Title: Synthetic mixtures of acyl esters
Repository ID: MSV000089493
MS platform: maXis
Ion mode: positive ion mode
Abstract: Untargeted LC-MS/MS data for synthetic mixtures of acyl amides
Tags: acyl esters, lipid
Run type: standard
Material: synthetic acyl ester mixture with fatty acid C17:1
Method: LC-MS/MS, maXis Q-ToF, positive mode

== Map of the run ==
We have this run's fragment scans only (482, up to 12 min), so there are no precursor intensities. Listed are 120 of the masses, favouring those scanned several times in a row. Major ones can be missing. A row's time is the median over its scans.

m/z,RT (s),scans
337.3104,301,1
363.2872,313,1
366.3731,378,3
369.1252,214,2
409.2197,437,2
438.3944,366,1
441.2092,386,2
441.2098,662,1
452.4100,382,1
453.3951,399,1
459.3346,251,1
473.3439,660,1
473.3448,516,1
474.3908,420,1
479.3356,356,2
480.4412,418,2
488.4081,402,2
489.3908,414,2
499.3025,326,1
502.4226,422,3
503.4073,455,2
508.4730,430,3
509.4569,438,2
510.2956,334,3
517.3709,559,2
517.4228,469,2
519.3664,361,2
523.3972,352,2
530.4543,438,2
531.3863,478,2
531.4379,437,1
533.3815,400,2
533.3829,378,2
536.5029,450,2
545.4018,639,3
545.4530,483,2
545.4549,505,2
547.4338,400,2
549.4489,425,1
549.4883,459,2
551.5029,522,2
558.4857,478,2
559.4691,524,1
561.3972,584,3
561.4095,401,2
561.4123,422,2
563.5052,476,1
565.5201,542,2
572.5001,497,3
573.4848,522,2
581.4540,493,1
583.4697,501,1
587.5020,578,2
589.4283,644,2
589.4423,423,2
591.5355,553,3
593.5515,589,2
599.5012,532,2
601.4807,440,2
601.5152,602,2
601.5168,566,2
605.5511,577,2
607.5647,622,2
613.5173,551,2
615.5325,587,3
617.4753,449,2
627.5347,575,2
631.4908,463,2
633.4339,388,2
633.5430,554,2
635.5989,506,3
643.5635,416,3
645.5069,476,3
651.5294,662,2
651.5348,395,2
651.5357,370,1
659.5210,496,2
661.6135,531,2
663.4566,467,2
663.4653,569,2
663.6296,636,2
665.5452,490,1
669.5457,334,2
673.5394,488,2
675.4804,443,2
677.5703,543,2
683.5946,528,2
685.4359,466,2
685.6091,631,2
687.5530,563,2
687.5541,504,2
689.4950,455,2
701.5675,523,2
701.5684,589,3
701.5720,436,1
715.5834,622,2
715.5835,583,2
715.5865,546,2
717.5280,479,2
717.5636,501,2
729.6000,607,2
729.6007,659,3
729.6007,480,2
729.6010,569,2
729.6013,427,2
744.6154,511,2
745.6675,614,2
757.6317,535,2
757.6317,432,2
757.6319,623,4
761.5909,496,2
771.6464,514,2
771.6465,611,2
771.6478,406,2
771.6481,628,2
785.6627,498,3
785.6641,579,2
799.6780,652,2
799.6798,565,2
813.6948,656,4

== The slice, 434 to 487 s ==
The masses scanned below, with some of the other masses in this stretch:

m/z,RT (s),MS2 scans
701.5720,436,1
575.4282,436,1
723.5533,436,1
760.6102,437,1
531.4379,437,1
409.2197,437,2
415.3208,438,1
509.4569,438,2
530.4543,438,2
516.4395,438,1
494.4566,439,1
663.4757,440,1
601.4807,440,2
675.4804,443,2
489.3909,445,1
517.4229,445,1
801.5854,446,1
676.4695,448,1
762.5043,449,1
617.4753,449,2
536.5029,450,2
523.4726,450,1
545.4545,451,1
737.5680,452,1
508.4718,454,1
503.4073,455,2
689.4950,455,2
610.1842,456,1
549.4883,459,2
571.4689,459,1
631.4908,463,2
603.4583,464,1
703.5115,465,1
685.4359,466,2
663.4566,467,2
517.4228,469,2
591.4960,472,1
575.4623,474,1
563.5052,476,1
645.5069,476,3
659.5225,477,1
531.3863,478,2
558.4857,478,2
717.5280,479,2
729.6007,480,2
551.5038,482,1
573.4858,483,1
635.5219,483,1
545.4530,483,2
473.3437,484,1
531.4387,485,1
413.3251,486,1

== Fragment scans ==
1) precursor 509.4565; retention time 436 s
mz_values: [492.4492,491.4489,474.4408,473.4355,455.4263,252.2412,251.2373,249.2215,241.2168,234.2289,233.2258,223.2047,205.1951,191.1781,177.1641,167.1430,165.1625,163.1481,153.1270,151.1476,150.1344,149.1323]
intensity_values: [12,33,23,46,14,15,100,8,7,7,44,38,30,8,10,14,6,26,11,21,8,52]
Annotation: [M+H]+ of *OCCCCCCCCCCCCCCC(=O)O with * = one 17:1 acyl chain, C32H60O4; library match, given at the level the spectrum supports.
Annotated peaks: 149.1323 = C11H17+; 151.1476 = C11H19+; 153.1270 = C10H17O+; 163.1481 = C12H19+; 167.1430 = C11H19O+; 177.1641 = C13H21+; 205.1951 = C15H25+; 223.2047 = C15H27O+; 233.2258 = C17H29+; 241.2168 = C15H29O2+; 249.2215 = C17H29O+; 251.2373 = C17H31O+; 473.4355 = C32H57O2+

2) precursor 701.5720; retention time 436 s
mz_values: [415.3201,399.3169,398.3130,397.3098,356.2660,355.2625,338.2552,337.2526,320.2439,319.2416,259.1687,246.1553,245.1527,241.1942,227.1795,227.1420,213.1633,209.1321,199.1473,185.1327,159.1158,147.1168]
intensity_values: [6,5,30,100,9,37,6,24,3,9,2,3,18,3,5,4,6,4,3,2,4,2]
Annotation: [M+H]+ of C44H76O6: CCCCCCCCC=CCCCCCCCCCC(=O)OC1CCC2(C)C(C1)CC(O)C1C2CC(O)C2(C)C(C(C)CCC(=O)O)CCC12, or an isomer much like it. Confidence 0.94. Likely class: Steroids and steroid derivatives.
Annotated peaks: 159.1158 = C12H15+; 213.1633 = C16H21+; 227.1420 = C16H19O+; 227.1795 = C17H23+; 245.1527 = C16H21O2+; 319.2416 = C24H31+; 337.2526 = C24H33O+; 355.2625 = C24H35O2+; 397.3098 = C27H41O2+; 415.3201 = C27H43O3+

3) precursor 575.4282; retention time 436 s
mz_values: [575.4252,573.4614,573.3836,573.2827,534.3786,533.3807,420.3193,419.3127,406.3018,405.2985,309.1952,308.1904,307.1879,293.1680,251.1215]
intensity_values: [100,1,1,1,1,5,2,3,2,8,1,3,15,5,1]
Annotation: Tentative composition C33H60NaO6+. Confidence 0.51.
Annotated peaks: 307.1879 = C16H28NaO4+; 405.2985 = C25H41O4+; 419.3127 = C24H44NaO4+; 533.3807 = C30H54NaO6+; 575.4252 = C33H60NaO6+ (precursor)

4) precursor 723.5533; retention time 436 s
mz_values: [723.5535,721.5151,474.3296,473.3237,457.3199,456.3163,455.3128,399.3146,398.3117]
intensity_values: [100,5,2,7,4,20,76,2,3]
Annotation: Comes out with scan 2, and together they fit one molecule, C44H76O6, as [M+H]+ there and [M+Na]+ here. [M+Na]+ of C44H76O6; probably CCCCCCCCC=CCCCCCCCCCC(=O)OC1CCC2(C)C(C1)CC(O)C1C2CC(O)C2(C)C(C(C)CCC(=O)O)CCC12 or a near isomer. Confidence 0.88. Likely class: Steroids and steroid derivatives. Another ion of the same compound would help confirm this.
Annotated peaks: 455.3128 = C27H44NaO4+; 473.3237 = C27H46NaO5+; 723.5535 = C44H76NaO6+ (precursor)

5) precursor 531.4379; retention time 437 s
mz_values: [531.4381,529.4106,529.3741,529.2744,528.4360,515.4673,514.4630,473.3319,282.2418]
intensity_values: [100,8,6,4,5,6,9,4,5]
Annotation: Appears at about the same time as scan 1, and together they fit one molecule, C32H60O4, as [M+H]+ there and [M+Na]+ here. The ion is then C32H60NaO4+.

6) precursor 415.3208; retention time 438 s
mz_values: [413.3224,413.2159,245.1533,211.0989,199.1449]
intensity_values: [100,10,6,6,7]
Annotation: Ion formula C27H43O3+; adduct and structure open. This scan alone may not settle the call. Some main peaks are unassigned, so the spectrum may be mixed.

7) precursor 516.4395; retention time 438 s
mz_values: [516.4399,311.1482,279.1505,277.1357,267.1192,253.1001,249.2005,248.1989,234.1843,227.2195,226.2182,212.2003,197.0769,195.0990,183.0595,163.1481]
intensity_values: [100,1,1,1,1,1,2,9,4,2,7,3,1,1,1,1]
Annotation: C31H59NNaO3+; most likely C31H59NO3 as [M+Na]+. No structure assigned. This scan alone may not settle the call. Confidence 0.80.
Annotated peaks: 163.1481 = C12H19+; 195.0990 = C9H16NaO3+; 212.2003 = C13H26NO+; 234.1843 = C15H24NO+; 248.1989 = C14H27NNaO+; 516.4399 = C31H59NNaO3+ (precursor)

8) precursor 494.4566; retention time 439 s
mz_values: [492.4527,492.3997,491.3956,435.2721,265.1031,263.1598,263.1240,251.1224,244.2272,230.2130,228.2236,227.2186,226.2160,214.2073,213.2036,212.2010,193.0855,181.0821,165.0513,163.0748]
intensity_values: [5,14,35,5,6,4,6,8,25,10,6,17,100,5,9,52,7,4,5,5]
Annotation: Comes out with scan 7, and together they fit one molecule, C31H59NO3, as [M+Na]+ there and [M+H]+ here. The ion is then C31H60NO3+.
Annotated peaks: 163.0748 = C10H11O2+; 212.2010 = C13H26NO+; 226.2160 = C14H28NO+; 244.2272 = C14H30NO2+

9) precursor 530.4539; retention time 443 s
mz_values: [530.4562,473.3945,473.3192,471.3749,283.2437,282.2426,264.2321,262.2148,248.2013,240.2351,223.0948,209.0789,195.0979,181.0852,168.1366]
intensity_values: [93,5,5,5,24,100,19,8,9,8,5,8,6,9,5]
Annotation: Likely the lipid Cer 32:2;O2 (C32H61NO3, [M+Na]+). Another ion of the same compound would help confirm this. Confidence 0.76.
Annotated peaks: 168.1366 = C8H19NNaO+; 181.0852 = C10H13O3+; 248.2013 = C16H26NO+; 264.2321 = C17H30NO+; 282.2426 = C17H32NO2+; 473.3945 = C29H54NaO3+; 530.4562 = C32H61NNaO3+ (precursor)

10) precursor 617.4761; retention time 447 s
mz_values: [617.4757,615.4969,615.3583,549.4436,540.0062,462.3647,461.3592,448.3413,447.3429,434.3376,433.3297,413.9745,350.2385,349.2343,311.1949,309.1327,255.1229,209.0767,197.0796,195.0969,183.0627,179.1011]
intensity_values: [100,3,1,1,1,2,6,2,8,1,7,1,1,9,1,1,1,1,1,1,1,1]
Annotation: Tentative composition C36H66NaO6+. This scan alone may not settle the call. Confidence 0.76.
Annotated peaks: 183.0627 = C7H12NaO4+; 197.0796 = C10H13O4+; 255.1229 = C13H19O5+; 349.2343 = C19H34NaO4+; 433.3297 = C27H45O4+; 434.3376 = C27H46O4+•; 447.3429 = C26H48NaO4+; 461.3592 = C27H50NaO4+; 617.4757 = C36H66NaO6+ (precursor)

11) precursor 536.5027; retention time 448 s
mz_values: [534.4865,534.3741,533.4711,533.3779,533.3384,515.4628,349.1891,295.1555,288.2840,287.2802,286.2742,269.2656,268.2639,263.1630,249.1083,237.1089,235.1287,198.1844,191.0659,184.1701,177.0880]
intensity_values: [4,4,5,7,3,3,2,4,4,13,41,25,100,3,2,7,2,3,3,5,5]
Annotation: C34H66NO3+; most likely C34H65NO3 as [M+H]+. No structure assigned. This scan alone may not settle the call. Confidence 0.73.
Annotated peaks: 184.1701 = C11H22NO+; 268.2639 = C17H34NO+; 286.2742 = C17H36NO2+

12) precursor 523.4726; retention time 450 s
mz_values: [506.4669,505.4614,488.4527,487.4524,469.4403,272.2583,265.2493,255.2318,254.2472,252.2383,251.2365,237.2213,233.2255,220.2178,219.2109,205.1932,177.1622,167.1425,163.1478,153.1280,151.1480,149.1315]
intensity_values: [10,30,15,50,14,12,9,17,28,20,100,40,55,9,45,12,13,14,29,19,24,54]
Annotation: Ion formula C33H63O4+; adduct and structure open. Confidence 0.99. Likely class: Fatty Acyls.
Annotated peaks: 149.1315 = C11H17+; 151.1480 = C11H19+; 153.1280 = C10H17O+; 163.1478 = C12H19+; 167.1425 = C11H19O+; 219.2109 = C16H27+; 233.2255 = C17H29+; 237.2213 = C16H29O+; 251.2365 = C17H31O+; 255.2318 = C16H31O2+; 469.4403 = C33H57O+; 505.4614 = C33H61O3+

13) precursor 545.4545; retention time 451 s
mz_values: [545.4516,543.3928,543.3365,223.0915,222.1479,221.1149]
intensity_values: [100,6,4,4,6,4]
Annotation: Ion formula C33H62NaO4+; adduct and structure open. Another ion of the same compound would help confirm this.

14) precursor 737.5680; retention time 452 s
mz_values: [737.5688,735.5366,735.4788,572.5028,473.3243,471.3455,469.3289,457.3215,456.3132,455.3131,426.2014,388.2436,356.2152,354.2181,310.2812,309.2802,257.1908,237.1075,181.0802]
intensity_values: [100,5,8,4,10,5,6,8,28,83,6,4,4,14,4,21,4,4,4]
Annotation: C45H78NaO6+; most likely C45H78O6 as [M+Na]+. No structure assigned. Another ion of the same compound would help confirm this. Confidence 0.71.
Annotated peaks: 354.2181 = C23H30O3+•; 455.3131 = C27H44NaO4+; 469.3289 = C28H46NaO4+; 471.3455 = C30H47O4+; 737.5688 = C45H78NaO6+ (precursor)

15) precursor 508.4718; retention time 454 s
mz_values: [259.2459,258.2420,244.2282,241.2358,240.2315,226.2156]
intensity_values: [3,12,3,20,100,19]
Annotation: Tentative composition C32H62NO3+. This scan alone may not settle the call. Confidence 0.79.
Annotated peaks: 226.2156 = C14H28NO+; 240.2315 = C15H30NO+; 258.2420 = C15H32NO2+

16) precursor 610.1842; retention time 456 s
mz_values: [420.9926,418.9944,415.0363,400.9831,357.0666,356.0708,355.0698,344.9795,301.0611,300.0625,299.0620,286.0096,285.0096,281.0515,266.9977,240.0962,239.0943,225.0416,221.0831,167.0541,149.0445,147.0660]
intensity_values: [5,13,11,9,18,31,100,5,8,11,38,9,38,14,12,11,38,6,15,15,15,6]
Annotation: Low-mass fragments fit 149.0445 C5H9O5+, 147.0660 C7H7N4+.

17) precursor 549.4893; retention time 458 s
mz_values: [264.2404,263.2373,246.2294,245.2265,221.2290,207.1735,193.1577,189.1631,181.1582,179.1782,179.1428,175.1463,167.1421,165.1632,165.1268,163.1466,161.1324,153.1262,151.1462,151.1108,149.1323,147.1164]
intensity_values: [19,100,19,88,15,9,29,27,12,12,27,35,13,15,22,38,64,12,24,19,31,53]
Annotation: Ion formula C35H65O4+; adduct and structure open. Confidence 0.99. Likely class: Fatty Acyls.
Annotated peaks: 147.1164 = C11H15+; 149.1323 = C11H17+; 151.1108 = C10H15O+; 153.1262 = C10H17O+; 161.1324 = C12H17+; 165.1268 = C11H17O+; 165.1632 = C12H21+; 167.1421 = C11H19O+; 179.1428 = C12H19O+; 181.1582 = C12H21O+; 189.1631 = C14H21+; 193.1577 = C13H21O+; 207.1735 = C14H23O+; 245.2265 = C18H29+; 263.2373 = C18H31O+

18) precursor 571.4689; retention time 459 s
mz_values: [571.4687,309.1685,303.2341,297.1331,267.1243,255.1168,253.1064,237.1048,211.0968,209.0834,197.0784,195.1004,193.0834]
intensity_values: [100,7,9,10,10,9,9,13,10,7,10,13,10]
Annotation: Ion formula C35H64NaO4+; adduct and structure open. Another ion of the same compound would help confirm this.

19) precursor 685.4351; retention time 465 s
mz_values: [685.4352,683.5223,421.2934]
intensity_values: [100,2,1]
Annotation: Tentative composition C42H63NaO4P+. Another ion of the same compound would help confirm this.

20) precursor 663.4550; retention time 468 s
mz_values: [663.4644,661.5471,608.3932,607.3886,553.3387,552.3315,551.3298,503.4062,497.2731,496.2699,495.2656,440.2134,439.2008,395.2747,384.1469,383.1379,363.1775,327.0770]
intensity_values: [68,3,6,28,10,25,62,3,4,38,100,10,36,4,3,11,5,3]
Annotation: Level 2: Tris(2,4-di-tert-butylphenyl)phosphate | C42H63O4P | [M+H]+ | CC(C)(C)c1cc(C(C)(C)C)ccc1OP(=O)(Oc1ccc(C(C)(C)C)cc1C(C)(C)C)Oc1ccc(C(C)(C)C)cc1C(C)(C)C.
Annotated peaks: 327.0770 = C18H16O4P+; 495.2656 = C30H40O4P+; 607.3886 = C38H56O4P+

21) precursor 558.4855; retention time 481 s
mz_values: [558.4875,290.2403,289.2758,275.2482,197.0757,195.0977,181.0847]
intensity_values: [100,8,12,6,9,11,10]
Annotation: Ion formula C34H65NNaO3+; adduct and structure open. Another ion of the same compound would help confirm this.

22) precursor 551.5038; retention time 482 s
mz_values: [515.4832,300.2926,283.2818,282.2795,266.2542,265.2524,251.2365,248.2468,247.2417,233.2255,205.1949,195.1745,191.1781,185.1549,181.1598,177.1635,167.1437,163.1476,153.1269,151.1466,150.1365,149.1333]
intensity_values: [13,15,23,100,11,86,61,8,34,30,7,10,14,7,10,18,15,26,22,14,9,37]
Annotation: Ion formula C35H67O4+; adduct and structure open. Confidence 0.97. Likely class: Fatty Acyls.
Annotated peaks: 153.1269 = C10H17O+; 163.1476 = C12H19+; 167.1437 = C11H19O+; 177.1635 = C13H21+; 195.1745 = C13H23O+; 205.1949 = C15H25+; 233.2255 = C17H29+; 247.2417 = C18H31+; 251.2365 = C17H31O+; 265.2524 = C18H33O+

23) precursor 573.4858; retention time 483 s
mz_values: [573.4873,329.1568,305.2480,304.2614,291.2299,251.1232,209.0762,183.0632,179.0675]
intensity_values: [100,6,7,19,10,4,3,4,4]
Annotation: Ion formula C35H66NaO4+; adduct and structure open. Another ion of the same compound would help confirm this.

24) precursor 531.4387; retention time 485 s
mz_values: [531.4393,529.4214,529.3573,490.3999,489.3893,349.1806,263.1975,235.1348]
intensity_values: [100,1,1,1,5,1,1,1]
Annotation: Formula candidates: C32H60NaO4+, score 0.11.

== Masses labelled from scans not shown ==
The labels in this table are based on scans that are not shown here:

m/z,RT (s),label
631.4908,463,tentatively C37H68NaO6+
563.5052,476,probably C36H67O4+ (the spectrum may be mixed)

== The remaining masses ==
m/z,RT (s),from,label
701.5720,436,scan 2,"CCCCCCCCC=CCCCCCCCCCC(=O)OC1CCC2(C)C(C1)CC(O)C1C2CC(O)C2(C)C(C(C)CCC(=O)O)CCC12 or an isomer, C44H76O6 [M+H]+"
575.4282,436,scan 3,tentatively C33H60NaO6+
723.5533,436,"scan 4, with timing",probably [M+Na]+ of the molecule that gives 701.5720 (C44H76O6)
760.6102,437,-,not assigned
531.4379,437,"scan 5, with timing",probably [M+Na]+ of the molecule that gives 509.4569 (C32H60O4)
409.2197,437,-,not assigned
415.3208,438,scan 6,probably C27H43O3+ (the spectrum may be mixed)
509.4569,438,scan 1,probably C32H60O4 [M+H]+
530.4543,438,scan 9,"likely Cer 32:2;O2, C32H61NO3 [M+Na]+"
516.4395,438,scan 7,probably C31H59NO3 [M+Na]+
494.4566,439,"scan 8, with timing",probably [M+H]+ of the molecule that gives 516.4395 (C31H59NO3)
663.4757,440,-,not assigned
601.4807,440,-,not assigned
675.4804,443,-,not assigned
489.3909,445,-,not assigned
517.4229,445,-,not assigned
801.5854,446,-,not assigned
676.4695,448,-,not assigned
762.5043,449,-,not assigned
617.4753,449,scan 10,tentatively C36H66NaO6+
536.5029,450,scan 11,probably C34H65NO3 [M+H]+
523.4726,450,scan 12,C33H63O4+
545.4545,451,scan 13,probably C33H62NaO4+
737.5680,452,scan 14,probably C45H78O6 [M+Na]+
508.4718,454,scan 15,tentatively C32H62NO3+
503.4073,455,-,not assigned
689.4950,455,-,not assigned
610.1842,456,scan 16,not assigned
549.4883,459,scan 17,C35H65O4+
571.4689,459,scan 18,probably C35H64NaO4+
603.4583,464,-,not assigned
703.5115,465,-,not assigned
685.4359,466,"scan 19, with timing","probably [M+Na]+ of the molecule that gives 663.4566 (putatively Tris(2,4-di-tert-butylphenyl)phosphate), usually a lab contaminant"
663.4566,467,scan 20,"putatively Tris(2,4-di-tert-butylphenyl)phosphate, C42H63O4P [M+H]+, usually a lab contaminant"
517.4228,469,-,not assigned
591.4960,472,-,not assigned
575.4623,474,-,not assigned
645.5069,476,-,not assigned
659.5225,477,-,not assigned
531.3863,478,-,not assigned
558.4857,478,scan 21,probably C34H65NNaO3+
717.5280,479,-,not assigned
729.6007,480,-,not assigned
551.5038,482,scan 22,C35H67O4+
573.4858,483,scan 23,probably C35H66NaO4+
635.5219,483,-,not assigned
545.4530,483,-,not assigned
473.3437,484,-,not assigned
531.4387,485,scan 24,not assigned
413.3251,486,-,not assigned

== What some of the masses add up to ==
- At 436 s, 2 masses probably come from one molecule, CCCCCCCCC=CCCCCCCCCCC(=O)OC1CCC2(C)C(C1)CC(O)C1C2CC(O)C2(C)C(C(C)CCC(=O)O)CCC12 or an isomer (C44H76O6): 701.5720 [M+H]+ and 723.5533 [M+Na]+.
- At 438 s, 2 masses probably come from one molecule, C32H60O4: 509.4569 [M+H]+ and 531.4379 [M+Na]+.
- At 438 s, 2 masses probably come from one molecule, C31H59NO3: 516.4395 [M+Na]+ and 494.4566 [M+H]+.
- At 467 s, 2 masses probably come from one molecule, putatively Tris(2,4-di-tert-butylphenyl)phosphate (C42H63O4P), usually a lab contaminant: 663.4566 [M+H]+ and 685.4359 [M+Na]+.